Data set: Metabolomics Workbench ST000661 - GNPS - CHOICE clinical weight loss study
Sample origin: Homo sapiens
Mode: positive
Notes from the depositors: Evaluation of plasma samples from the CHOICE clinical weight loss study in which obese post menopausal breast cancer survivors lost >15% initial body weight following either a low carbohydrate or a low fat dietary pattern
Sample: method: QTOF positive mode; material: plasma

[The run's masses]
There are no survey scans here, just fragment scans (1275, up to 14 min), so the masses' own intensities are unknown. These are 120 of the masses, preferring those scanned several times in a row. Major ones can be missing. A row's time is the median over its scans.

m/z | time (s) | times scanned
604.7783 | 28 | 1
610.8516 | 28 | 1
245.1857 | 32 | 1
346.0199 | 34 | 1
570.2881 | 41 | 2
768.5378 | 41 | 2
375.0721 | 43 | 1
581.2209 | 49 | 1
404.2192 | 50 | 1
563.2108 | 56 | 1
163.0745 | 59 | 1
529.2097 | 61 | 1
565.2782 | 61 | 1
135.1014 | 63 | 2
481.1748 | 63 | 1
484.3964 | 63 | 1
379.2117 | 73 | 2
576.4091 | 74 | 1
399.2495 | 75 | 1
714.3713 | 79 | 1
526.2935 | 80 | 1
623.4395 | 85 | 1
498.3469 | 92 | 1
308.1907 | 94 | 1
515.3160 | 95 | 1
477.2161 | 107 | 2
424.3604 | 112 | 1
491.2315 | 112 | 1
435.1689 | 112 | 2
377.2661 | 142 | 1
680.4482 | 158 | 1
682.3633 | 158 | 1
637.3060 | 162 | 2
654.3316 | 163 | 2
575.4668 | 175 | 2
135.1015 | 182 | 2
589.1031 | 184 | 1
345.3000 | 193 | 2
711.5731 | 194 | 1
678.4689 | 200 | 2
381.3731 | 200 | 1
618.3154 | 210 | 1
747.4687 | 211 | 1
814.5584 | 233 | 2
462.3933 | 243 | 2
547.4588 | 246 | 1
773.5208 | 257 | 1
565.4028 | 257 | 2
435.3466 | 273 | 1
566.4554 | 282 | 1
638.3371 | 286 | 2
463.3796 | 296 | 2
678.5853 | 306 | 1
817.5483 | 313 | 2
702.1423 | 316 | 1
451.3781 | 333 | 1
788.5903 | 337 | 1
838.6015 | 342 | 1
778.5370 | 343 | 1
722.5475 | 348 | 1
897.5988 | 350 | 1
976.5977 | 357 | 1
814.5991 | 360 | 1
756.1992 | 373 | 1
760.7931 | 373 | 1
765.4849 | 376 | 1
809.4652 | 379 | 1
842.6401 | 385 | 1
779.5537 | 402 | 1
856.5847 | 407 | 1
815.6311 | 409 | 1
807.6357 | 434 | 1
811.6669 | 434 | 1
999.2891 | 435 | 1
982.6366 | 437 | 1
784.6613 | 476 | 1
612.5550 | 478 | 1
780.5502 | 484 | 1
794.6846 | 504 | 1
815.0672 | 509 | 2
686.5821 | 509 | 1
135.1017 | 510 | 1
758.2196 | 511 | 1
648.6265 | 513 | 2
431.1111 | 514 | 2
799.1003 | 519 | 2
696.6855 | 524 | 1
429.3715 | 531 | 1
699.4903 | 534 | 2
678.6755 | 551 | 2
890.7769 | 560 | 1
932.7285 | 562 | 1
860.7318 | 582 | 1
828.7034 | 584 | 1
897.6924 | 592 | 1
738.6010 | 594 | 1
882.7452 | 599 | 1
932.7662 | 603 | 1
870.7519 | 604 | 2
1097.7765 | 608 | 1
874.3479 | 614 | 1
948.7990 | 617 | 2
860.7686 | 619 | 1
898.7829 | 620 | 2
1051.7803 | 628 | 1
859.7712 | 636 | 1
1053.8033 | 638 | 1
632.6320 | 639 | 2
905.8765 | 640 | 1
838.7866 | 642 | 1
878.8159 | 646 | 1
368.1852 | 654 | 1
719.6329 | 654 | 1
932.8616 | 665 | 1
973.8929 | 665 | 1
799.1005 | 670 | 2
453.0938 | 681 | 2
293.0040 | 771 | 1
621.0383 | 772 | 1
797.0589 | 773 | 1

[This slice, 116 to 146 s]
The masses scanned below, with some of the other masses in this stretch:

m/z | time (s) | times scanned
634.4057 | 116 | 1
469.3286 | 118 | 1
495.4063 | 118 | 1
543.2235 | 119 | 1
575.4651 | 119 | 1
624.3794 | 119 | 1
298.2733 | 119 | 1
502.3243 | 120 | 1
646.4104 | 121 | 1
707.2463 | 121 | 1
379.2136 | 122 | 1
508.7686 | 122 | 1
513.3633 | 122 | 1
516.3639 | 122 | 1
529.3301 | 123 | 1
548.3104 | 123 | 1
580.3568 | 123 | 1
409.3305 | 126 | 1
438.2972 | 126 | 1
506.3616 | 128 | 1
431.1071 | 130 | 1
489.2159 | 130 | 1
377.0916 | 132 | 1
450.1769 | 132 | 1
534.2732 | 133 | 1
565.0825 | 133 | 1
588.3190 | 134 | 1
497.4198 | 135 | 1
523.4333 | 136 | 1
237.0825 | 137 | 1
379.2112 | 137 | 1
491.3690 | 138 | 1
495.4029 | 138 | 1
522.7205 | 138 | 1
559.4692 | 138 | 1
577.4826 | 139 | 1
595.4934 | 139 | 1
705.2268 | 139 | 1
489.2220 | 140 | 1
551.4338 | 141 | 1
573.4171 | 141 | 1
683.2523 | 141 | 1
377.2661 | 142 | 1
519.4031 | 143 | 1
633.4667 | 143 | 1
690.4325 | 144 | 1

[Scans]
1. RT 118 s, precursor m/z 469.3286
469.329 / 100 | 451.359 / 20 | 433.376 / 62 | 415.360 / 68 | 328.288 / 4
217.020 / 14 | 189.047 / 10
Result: Tentative composition C28H46NaO4+. This ion alone may not settle the call. Some main peaks are unassigned, so the spectrum may be mixed.

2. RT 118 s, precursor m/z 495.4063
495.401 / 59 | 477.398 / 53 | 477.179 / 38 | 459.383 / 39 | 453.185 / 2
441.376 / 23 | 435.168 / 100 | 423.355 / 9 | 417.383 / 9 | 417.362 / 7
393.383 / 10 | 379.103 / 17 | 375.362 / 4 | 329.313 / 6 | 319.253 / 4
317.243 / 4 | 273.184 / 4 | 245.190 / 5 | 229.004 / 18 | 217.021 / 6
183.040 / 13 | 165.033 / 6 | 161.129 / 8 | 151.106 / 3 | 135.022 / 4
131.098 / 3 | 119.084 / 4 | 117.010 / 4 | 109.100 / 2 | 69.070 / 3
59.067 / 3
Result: Neutral losses: H2O to 477.398, 3 H2O to 441.376. No confident formula. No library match.

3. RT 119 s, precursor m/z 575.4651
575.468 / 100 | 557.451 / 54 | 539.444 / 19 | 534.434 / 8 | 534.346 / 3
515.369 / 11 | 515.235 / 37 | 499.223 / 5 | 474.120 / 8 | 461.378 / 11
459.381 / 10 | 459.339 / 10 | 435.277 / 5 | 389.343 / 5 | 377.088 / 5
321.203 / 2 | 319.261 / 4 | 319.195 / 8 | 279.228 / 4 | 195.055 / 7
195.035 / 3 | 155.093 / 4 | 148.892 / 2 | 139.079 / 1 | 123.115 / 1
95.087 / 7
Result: Tentative composition C36H63O5+. This scan alone may not settle the call.

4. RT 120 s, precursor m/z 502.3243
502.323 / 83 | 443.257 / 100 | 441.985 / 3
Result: Tentative composition C24H50NNaO6P+. This scan alone may not settle the call.

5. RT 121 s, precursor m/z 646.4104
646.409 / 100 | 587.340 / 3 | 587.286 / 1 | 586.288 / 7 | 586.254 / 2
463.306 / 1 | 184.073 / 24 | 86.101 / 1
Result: Neutral losses: C3H9N to 587.340. Candidate ion formulas, none certain: C40H56NO6+, score 0.08. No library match.

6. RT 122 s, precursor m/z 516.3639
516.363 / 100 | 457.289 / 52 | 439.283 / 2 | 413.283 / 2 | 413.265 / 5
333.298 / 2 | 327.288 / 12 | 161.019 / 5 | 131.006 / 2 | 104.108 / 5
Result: Neutral losses: C3H9N to 457.289. Candidate ion formulas, none certain: C26H50N3O7+, score 0.15. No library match.

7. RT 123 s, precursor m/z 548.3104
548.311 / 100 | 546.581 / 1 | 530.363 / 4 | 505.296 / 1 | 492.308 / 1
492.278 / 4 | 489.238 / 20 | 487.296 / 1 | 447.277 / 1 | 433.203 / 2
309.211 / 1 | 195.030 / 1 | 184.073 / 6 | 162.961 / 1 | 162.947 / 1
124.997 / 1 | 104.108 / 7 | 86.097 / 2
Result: Neutral losses: C3H9N to 489.238. Fragments with one fitting formula: 86.097 C5H12N+. No confident formula. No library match.

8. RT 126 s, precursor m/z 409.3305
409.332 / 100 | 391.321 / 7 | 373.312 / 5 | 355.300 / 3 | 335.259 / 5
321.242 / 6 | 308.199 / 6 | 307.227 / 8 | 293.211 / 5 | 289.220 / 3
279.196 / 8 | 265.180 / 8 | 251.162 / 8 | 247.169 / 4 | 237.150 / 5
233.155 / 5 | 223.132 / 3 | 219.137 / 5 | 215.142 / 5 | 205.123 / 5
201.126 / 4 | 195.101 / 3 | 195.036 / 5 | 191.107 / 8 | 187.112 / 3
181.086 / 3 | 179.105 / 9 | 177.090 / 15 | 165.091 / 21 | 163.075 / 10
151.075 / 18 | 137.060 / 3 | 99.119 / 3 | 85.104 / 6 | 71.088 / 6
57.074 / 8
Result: Tentative composition C25H45O4+. This scan alone may not settle the call.
Peak assignments: 137.060 C8H9O2+; 151.075 C9H11O2+; 163.075 C10H11O2+; 165.091 C10H13O2+; 177.090 C11H13O2+; 181.086 C10H13O3+; 187.112 C13H15O+; 191.107 C12H15O2+; 195.101 C11H15O3+; 205.123 C13H17O2+; 215.142 C15H19O+; 223.132 C13H19O3+; 237.150 C14H21O3+; 265.180 C16H25O3+; 279.196 C17H27O3+; 293.211 C18H29O3+; 307.227 C19H31O3+; 321.242 C20H33O3+; 335.259 C21H35O3+; 355.300 C25H39O+; 373.312 C25H41O2+; 391.321 C25H43O3+; 409.332 C25H45O4+ (precursor)

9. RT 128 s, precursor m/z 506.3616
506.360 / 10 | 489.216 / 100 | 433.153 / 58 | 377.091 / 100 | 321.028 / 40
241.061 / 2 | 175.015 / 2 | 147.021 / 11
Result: Tentative composition C26H53NO6P+. Some main peaks are unassigned, so the spectrum may be mixed.

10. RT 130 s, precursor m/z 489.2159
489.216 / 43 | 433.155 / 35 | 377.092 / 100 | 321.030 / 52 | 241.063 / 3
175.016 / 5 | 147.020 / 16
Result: Tentative composition C23H39O7P2+. This ion alone may not settle the call.
Peak assignments: 147.020 C5H8O3P+; 175.016 C6H8O4P+; 321.030 C11H15O7P2+; 377.092 C15H23O7P2+; 433.155 C19H31O7P2+; 489.216 C23H39O7P2+ (precursor)

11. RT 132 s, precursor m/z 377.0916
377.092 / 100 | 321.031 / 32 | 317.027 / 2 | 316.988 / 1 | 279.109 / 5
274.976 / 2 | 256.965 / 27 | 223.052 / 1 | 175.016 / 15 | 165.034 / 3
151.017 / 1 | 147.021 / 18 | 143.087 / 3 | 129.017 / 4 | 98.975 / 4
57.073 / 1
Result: Reads as iron adduct ion (FeC17H23NO5+).

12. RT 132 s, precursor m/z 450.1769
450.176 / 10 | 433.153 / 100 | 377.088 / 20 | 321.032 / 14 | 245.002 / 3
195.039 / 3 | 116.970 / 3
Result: Neutral losses: NH3 to 433.153. Candidate ion formulas, none certain: C22H29ClN3O5+, score 0.08. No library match.

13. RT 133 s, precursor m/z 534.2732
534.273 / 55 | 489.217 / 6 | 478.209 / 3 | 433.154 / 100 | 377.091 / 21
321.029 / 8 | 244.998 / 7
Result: Candidate ion formulas, none certain: C29H41KN3O4+, score 0.55. If right, neutral C29H41N3O4, [M+K]+. If C29H41KN3O4+: fragment formulas: 489.217 C27H34KN2O4+, 433.154 C23H26KN2O4+, 377.091 C19H18KN2O4+, 321.029 C15H10KN2O4+. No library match.

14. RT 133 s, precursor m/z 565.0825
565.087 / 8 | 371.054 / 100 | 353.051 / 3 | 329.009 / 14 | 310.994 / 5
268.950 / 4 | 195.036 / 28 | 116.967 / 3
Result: Candidate ion formulas, none certain: C16H27N2O16P2+, score 0.20. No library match.

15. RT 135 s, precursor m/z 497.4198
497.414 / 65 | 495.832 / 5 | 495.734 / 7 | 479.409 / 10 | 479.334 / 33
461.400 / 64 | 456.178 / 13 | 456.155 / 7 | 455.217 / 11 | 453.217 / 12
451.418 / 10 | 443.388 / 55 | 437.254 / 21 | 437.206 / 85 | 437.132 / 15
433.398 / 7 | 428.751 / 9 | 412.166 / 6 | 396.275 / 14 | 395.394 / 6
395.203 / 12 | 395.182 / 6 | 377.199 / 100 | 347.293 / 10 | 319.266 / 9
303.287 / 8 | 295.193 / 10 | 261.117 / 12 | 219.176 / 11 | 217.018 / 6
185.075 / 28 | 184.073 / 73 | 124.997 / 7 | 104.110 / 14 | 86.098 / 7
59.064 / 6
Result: Neutral losses: H2O to 479.409, 2 H2O to 461.400, CH2O2 to 451.418, 3 H2O to 443.388. No confident formula. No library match.

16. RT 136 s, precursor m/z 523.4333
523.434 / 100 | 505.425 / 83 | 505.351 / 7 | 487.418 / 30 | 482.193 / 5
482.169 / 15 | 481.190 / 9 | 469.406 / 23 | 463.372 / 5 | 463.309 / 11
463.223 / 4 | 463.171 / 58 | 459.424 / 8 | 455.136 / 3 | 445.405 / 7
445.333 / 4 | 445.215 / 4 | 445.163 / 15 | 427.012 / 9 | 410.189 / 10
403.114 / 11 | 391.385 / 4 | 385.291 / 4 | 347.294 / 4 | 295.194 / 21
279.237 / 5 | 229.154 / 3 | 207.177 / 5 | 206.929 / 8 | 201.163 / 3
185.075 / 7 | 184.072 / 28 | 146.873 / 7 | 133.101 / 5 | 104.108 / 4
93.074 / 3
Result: Neutral losses: H2O to 505.425. Fragments with one fitting formula: 133.101 C10H13+, 104.108 C5H14NO+. No confident formula. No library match.

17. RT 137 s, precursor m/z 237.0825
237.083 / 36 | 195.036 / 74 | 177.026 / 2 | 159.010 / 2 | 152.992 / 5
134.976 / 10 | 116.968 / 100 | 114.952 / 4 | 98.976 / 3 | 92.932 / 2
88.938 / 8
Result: Likely inorganic or metal-containing ion.

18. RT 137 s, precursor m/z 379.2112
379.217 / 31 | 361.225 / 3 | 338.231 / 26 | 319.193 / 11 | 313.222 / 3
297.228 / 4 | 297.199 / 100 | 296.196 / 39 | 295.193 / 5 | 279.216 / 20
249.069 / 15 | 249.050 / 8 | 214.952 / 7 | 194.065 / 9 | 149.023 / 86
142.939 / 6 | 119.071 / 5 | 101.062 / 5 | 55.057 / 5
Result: Tentative composition C21H31O6+. This scan alone may not settle the call.

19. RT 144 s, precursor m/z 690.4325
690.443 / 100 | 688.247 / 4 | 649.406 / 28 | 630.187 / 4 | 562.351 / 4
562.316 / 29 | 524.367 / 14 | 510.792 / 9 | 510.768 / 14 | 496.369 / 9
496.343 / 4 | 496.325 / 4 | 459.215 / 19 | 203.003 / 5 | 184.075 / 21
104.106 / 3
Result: Candidate ion formulas, none certain: C35H65NO10P+, score 0.34. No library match.

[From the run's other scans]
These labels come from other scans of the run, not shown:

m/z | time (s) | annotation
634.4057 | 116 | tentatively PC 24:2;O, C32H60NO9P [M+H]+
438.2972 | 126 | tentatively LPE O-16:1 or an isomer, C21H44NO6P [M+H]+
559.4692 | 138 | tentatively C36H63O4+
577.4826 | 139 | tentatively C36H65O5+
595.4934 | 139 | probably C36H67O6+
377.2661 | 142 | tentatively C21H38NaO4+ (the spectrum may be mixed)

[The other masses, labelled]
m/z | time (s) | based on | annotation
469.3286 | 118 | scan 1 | tentatively C28H46NaO4+ (the spectrum may be mixed)
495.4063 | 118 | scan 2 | unlabelled
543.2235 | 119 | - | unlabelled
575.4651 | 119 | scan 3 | tentatively C36H63O5+
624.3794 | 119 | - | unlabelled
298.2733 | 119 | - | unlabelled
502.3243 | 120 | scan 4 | tentatively C24H50NNaO6P+
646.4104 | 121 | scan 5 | unlabelled
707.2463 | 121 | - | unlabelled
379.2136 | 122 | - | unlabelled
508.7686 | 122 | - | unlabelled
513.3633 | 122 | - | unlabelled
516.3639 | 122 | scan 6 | unlabelled
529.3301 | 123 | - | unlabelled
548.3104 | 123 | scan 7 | unlabelled
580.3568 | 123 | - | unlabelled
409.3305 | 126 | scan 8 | tentatively C25H45O4+
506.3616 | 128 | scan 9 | tentatively C26H53NO6P+ (the spectrum may be mixed)
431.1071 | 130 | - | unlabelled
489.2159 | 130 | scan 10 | tentatively C23H39O7P2+
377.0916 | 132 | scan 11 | probably an iron adduct ion
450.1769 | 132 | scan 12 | unlabelled
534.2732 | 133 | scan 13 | unlabelled
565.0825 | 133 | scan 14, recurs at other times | unlabelled (perhaps background, or a peak's tail)
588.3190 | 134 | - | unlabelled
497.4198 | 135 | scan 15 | unlabelled
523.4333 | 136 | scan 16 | unlabelled
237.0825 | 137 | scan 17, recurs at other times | probably an inorganic or metal-containing ion (perhaps background, or a peak's tail)
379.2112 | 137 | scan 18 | tentatively C21H31O6+
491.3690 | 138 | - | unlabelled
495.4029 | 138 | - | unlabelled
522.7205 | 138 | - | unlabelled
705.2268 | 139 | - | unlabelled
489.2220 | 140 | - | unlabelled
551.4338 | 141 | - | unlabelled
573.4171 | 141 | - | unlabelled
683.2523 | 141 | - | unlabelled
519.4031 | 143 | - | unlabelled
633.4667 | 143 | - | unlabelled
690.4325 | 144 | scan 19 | unlabelled